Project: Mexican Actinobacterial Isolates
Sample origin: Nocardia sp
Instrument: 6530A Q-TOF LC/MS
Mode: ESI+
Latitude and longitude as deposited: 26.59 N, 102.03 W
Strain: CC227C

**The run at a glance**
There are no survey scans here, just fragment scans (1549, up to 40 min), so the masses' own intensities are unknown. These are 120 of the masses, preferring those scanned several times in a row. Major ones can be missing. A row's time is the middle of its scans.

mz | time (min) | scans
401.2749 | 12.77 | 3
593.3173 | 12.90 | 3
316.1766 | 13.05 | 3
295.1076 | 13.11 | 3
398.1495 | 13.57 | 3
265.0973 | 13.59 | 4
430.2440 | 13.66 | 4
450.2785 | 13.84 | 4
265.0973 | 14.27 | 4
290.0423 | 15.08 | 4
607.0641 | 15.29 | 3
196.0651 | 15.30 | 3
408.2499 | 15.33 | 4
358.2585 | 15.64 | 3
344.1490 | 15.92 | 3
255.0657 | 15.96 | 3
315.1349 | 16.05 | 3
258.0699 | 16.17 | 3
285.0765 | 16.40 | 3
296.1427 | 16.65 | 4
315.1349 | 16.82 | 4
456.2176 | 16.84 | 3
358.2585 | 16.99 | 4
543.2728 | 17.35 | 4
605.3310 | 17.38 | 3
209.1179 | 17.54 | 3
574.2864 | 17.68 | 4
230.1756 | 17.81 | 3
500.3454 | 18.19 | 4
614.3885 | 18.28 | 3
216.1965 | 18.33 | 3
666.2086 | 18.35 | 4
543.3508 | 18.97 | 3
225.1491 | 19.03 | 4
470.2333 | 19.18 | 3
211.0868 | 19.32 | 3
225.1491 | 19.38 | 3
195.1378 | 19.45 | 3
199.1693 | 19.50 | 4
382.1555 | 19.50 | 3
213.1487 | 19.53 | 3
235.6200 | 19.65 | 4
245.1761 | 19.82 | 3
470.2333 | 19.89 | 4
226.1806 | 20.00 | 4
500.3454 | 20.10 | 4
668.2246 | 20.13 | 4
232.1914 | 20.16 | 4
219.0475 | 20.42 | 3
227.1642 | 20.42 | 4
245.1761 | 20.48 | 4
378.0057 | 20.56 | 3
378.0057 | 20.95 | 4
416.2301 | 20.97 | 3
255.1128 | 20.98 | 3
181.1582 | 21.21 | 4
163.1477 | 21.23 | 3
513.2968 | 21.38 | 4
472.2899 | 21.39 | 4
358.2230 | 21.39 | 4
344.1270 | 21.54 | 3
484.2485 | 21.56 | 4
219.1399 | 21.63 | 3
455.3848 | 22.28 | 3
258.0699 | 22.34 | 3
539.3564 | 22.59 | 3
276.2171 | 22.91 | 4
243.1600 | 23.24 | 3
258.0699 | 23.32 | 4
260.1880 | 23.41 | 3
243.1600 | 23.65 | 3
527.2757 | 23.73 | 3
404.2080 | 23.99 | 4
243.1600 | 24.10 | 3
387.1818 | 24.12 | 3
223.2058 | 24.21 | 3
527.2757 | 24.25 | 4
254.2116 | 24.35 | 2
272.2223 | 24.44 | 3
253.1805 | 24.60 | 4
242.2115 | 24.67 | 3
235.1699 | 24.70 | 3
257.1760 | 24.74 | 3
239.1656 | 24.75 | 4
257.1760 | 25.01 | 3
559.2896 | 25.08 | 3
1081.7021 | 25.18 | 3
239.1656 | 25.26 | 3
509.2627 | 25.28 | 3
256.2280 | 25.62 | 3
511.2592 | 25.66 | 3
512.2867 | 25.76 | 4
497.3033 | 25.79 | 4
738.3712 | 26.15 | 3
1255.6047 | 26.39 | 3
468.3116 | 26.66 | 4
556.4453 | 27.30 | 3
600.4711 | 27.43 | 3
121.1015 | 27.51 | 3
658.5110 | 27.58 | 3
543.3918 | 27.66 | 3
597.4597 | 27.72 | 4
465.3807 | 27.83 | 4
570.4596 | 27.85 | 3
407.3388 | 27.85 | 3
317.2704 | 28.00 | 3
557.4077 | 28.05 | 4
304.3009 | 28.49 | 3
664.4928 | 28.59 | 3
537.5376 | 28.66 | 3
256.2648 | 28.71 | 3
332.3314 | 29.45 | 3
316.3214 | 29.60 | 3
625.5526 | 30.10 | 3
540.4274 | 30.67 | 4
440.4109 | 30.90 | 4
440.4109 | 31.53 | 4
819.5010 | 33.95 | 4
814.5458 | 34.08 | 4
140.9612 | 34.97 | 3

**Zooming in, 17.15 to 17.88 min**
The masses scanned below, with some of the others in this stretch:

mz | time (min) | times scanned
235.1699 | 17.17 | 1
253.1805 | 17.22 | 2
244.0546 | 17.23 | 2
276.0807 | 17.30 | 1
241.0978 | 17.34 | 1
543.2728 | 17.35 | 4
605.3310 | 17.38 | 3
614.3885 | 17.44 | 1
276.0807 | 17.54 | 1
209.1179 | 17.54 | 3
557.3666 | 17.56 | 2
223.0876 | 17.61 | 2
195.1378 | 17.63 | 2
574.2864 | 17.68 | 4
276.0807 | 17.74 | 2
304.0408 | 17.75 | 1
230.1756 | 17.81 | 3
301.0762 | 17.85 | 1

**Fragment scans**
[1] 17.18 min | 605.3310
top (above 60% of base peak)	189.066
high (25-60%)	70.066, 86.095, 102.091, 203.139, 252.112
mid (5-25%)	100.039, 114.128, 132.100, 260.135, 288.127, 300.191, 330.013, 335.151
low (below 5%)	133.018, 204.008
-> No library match. No confident formula. Low-mass fragments fit 114.128 C7H16N+, 86.095 C5H12N+, 70.066 C4H8N+. Possible markers: 86.095 (leucine or isoleucine immonium), 70.066 (proline immonium).

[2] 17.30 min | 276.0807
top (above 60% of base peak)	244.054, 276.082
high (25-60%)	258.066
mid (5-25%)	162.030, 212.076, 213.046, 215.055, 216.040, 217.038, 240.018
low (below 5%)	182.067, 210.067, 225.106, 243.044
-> Likely Collismycin A, COc1cc(-c2ccccn2)nc(C=NO)c1SC (C13H13N3O2S, [M+H]+). Confidence 0.77.
Annotated peaks:
276.082 C13H14N3O2S+ precursor
244.054 C12H10N3OS+ loss of CH4O
213.046 C12H9N2S+ loss of CH5NO2
162.030 C7H4N3O2+
Possible structures for C13H13N3O2S [M+H]+ (probability):
Collismycin A, COc1cc(-c2ccccn2)nc(C=NO)c1SC: 0.77
none of these: 0.23

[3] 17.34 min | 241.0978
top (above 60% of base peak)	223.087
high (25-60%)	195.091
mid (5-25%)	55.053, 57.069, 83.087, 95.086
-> Likely formula C14H12N2O2 ([M+H]+, ion C14H13N2O2+). Confidence 0.94. Likely class: Harmala alkaloids.
Annotated peaks:
223.087 C14H11N2O+ loss of H2O
195.091 C13H11N2+ loss of CH2O2
55.053 C4H7+
Possible structures for C14H12N2O2 [M+H]+ (probability):
CC(O)C(=O)c1nccc2c1[nH]c1ccccc12 (in silico): 0.12
none of these: 0.88

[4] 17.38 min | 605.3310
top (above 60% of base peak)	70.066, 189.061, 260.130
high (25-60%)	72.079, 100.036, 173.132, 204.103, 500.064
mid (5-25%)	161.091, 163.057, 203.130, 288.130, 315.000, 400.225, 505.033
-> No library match. No confident formula. Low-mass fragments fit 72.079 C4H10N+, 70.066 C4H8N+. Possible markers: 70.066 (proline immonium).

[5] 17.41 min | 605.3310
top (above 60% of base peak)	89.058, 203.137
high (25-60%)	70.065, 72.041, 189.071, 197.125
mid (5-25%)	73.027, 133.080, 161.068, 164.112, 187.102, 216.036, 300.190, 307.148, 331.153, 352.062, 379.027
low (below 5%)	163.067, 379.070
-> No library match. No confident formula. Low-mass fragments fit 89.058 C4H9O2+, 73.027 C3H5O2+, 70.065 C4H8N+. Possible markers: 89.058 (polyethylene glycol unit), 70.065 (proline immonium).

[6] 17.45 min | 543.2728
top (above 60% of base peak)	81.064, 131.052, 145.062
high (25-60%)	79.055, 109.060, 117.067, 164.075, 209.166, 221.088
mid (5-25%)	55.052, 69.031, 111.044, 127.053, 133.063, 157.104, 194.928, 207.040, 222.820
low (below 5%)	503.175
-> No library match. No confident formula. Low-mass fragments fit 79.055 C6H7+, 55.052 C4H7+.

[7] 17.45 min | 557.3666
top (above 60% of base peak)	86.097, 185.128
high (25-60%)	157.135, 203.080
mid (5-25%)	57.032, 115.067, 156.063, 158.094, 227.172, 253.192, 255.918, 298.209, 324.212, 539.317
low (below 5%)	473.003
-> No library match. No confident formula. Low-mass fragments fit 157.135 C8H17N2O+, 86.097 C5H12N+, 57.032 C3H5O+. Possible markers: 86.097 (leucine or isoleucine immonium).

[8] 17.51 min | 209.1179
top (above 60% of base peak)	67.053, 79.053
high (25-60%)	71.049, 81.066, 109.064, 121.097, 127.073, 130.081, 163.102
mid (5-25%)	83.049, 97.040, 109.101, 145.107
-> Likely formula C12H16O3 ([M+H]+, ion C12H17O3+). Confidence 0.72.
Annotated peaks:
127.073 C7H11O2+ loss of C5H6O
109.101 C8H13+
109.064 C7H9O+
83.049 C5H7O+
79.053 C6H7+
71.049 C4H7O+
67.053 C5H7+
Possible structures for C12H16O3 [M+H]+ (probability):
COC(=O)C1OC1(C)C1CC2C=CC1C2: 0.17
C=CC(=O)OC1CCC2CC3OC3C2C1: 0.03
none of these: 0.80

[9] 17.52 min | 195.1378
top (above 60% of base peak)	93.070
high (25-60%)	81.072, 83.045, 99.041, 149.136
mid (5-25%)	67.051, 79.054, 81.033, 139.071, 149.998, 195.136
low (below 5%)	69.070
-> Composition C12H19O2+; not identified further.

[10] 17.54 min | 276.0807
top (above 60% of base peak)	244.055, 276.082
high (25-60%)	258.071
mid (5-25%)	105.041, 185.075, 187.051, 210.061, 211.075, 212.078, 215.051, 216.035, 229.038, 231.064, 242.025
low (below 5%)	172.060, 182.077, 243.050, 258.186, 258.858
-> Likely Collismycin A, COc1cc(-c2ccccn2)nc(C=NO)c1SC (C13H13N3O2S, [M+H]+). Confidence 0.81.
Annotated peaks:
276.082 C13H14N3O2S+ precursor
258.071 C13H12N3OS+ loss of H2O
244.055 C12H10N3OS+ loss of CH4O
187.051 C10H7N2O2+ loss of C3H7NS
Possible structures for C13H13N3O2S [M+H]+ (probability):
Collismycin A, COc1cc(-c2ccccn2)nc(C=NO)c1SC: 0.81
none of these: 0.19

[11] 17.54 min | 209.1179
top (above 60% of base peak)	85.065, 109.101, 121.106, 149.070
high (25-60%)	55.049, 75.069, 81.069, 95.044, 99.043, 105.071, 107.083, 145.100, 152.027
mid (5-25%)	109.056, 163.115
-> Best ion formula, uncertain: C12H17O3+. Much of the strong signal is not assigned to this ion.

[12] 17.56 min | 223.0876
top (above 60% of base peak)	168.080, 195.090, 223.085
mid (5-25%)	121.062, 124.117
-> Likely formula C14H10N2O ([M+H]+, ion C14H11N2O+). Confidence 0.89.
Annotated peaks:
223.085 C14H11N2O+ precursor
195.090 C13H11N2+ loss of CO
168.080 C12H10N+ loss of C2HNO
Possible structures for C14H10N2O [M+H]+ (probability):
3-pyridin-4-yl-8-quinolinol, Oc1cccc2cc(-c3ccncc3)cnc12: 0.15
3-methylidene-4-pyridin-4-yl-1H-indol-2-one, C=C1C(=O)Nc2cccc(-c3ccncc3)c21: 0.04
none of these: 0.81

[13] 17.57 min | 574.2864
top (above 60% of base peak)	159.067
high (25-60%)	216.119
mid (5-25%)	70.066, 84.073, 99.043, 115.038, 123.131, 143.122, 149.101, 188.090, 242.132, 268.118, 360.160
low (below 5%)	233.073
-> Best ion formula, uncertain: C27H44NO12+. A better scan would help confirm this. Confidence 0.76.
Annotated peaks:
268.118 C13H18NO5+
188.090 C8H14NO4+
159.067 C7H11O4+
115.038 C5H7O3+
99.043 C5H7O2+
70.066 C4H8N+

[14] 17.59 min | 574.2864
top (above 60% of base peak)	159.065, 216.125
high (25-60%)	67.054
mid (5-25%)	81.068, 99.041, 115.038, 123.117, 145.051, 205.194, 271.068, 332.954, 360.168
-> Best ion formula, uncertain: C27H44NO12+. A better scan would help confirm this. Confidence 0.76.
Annotated peaks:
360.168 C16H26NO8+
216.125 C10H18NO4+
205.194 C15H25+
159.065 C7H11O4+
123.117 C9H15+
115.038 C5H7O3+
81.068 C6H9+
67.054 C5H7+

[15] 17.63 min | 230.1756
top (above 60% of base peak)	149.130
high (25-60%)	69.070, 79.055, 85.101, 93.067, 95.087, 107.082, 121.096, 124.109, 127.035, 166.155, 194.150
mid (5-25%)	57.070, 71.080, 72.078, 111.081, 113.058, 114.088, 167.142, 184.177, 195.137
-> Composition C12H24NO3+; not identified further. Much of the strong signal is not assigned to this ion.

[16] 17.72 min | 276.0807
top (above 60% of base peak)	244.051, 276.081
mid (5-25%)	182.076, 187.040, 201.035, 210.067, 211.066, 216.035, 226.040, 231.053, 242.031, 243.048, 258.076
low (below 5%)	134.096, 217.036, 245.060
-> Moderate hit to Collismycin A, COc1cc(-c2ccccn2)nc(C=NO)c1SC; C13H13N3O2S as [M+H]+. The formula is firmer than the structure.
Annotated peaks:
276.081 C13H14N3O2S+ precursor
244.051 C12H10N3OS+ loss of CH4O

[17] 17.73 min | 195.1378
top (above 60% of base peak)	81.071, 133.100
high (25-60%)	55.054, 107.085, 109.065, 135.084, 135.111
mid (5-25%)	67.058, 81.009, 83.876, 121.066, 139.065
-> Likely formula C12H18O2 ([M+H]+, ion C12H19O2+). Confidence 0.87.
Annotated peaks:
133.100 C10H13+ loss of C2H6O2
121.066 C8H9O+ loss of C4H10O
109.065 C7H9O+ loss of C5H10O
107.085 C8H11+ loss of C4H8O2
81.071 C6H9+
55.054 C4H7+
Possible structures for C12H18O2 [M+H]+ (probability):
C=C(C)C1CC=C(C)C(OC(C)=O)C1: 0.38
(2-methyl-5-prop-1-en-2-ylcyclohexen-1-yl) acetate, C=C(C)C1CCC(C)=C(OC(C)=O)C1: 0.15
C=C1C(C)CC(=CC(=O)OC)CC1C: 0.04
none of these: 0.43

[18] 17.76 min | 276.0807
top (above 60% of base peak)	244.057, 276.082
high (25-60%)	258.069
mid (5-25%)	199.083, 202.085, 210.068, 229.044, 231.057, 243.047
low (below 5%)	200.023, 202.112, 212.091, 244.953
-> Best ion formula, uncertain: C13H14N3O2S+. A better scan would help confirm this.

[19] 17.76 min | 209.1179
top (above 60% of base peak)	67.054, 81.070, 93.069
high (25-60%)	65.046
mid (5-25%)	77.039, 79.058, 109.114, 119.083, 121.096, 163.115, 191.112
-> Composition C12H17O3+; not identified further. Confidence 0.99.
Annotated peaks:
93.069 C7H9+
81.070 C6H9+
77.039 C6H5+
67.054 C5H7+

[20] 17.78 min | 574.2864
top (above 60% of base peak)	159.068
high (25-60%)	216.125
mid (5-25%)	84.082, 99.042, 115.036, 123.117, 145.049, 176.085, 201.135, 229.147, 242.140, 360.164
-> Best ion formula, uncertain: C27H44NO12+. Confidence 0.78.
Annotated peaks:
360.164 C16H26NO8+
242.140 C12H20NO4+
216.125 C10H18NO4+
145.049 C6H9O4+
123.117 C9H15+
99.042 C5H7O2+
84.082 C5H10N+

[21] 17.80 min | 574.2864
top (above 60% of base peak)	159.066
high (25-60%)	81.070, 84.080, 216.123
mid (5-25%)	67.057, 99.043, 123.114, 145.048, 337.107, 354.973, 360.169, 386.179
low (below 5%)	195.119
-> Best ion formula, uncertain: C27H44NO12+. A better scan would help confirm this. Confidence 0.76.
Annotated peaks:
386.179 C18H28NO8+
216.123 C10H18NO4+
159.066 C7H11O4+
145.048 C6H9O4+
99.043 C5H7O2+
84.080 C5H10N+
81.070 C6H9+

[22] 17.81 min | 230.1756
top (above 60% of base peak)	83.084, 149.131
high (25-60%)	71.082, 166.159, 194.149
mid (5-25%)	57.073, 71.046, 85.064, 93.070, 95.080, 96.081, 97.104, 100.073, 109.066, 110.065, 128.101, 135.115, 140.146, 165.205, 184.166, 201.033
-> Likely formula C12H23NO3 ([M+H]+, ion C12H24NO3+). Confidence 0.74.
Annotated peaks:
166.159 C11H20N+ loss of CH2O2 + H2O
149.131 C11H17+
109.066 C7H9O+
96.081 C6H10N+
93.070 C7H9+
85.064 C5H9O+
83.084 C6H11+

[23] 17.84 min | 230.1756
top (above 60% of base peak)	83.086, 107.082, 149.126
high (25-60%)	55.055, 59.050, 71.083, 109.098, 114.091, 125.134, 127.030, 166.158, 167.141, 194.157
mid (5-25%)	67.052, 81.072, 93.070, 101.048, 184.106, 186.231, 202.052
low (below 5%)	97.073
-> Best ion formula, uncertain: C12H24NO3+.

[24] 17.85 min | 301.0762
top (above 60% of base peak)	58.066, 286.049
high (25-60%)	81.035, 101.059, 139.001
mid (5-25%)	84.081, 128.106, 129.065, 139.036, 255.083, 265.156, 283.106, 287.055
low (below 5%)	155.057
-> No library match. Tentative formulas, best first: C8H14N4NaO7+, score 0.13. Low-mass fragments fit 84.081 C5H10N+, 81.035 C5H5O+, 58.066 C3H8N+.

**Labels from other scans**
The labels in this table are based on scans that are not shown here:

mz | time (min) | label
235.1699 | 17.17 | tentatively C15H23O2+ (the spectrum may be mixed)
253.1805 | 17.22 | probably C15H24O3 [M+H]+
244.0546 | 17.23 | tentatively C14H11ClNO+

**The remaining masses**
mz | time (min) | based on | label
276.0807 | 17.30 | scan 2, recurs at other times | likely Collismycin A, C13H13N3O2S [M+H]+ (perhaps background, or a peak's tail)
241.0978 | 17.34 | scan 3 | probably C14H12N2O2 [M+H]+
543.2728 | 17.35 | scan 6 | unknown
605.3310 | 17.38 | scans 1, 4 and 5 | unknown
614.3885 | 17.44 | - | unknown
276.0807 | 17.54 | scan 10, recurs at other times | likely Collismycin A, C13H13N3O2S [M+H]+ (perhaps background, or a peak's tail)
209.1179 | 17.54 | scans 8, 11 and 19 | probably C12H16O3 [M+H]+
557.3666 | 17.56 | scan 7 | unknown
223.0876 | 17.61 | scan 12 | probably C14H10N2O [M+H]+
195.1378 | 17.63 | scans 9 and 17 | probably C12H18O2 [M+H]+
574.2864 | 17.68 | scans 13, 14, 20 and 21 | tentatively C27H44NO12+
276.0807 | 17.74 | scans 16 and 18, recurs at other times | tentatively Collismycin A or an isomer, C13H13N3O2S [M+H]+ (perhaps background, or a peak's tail)
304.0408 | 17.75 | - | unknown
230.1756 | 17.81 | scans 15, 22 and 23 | probably C12H23NO3 [M+H]+
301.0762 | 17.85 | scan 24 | unknown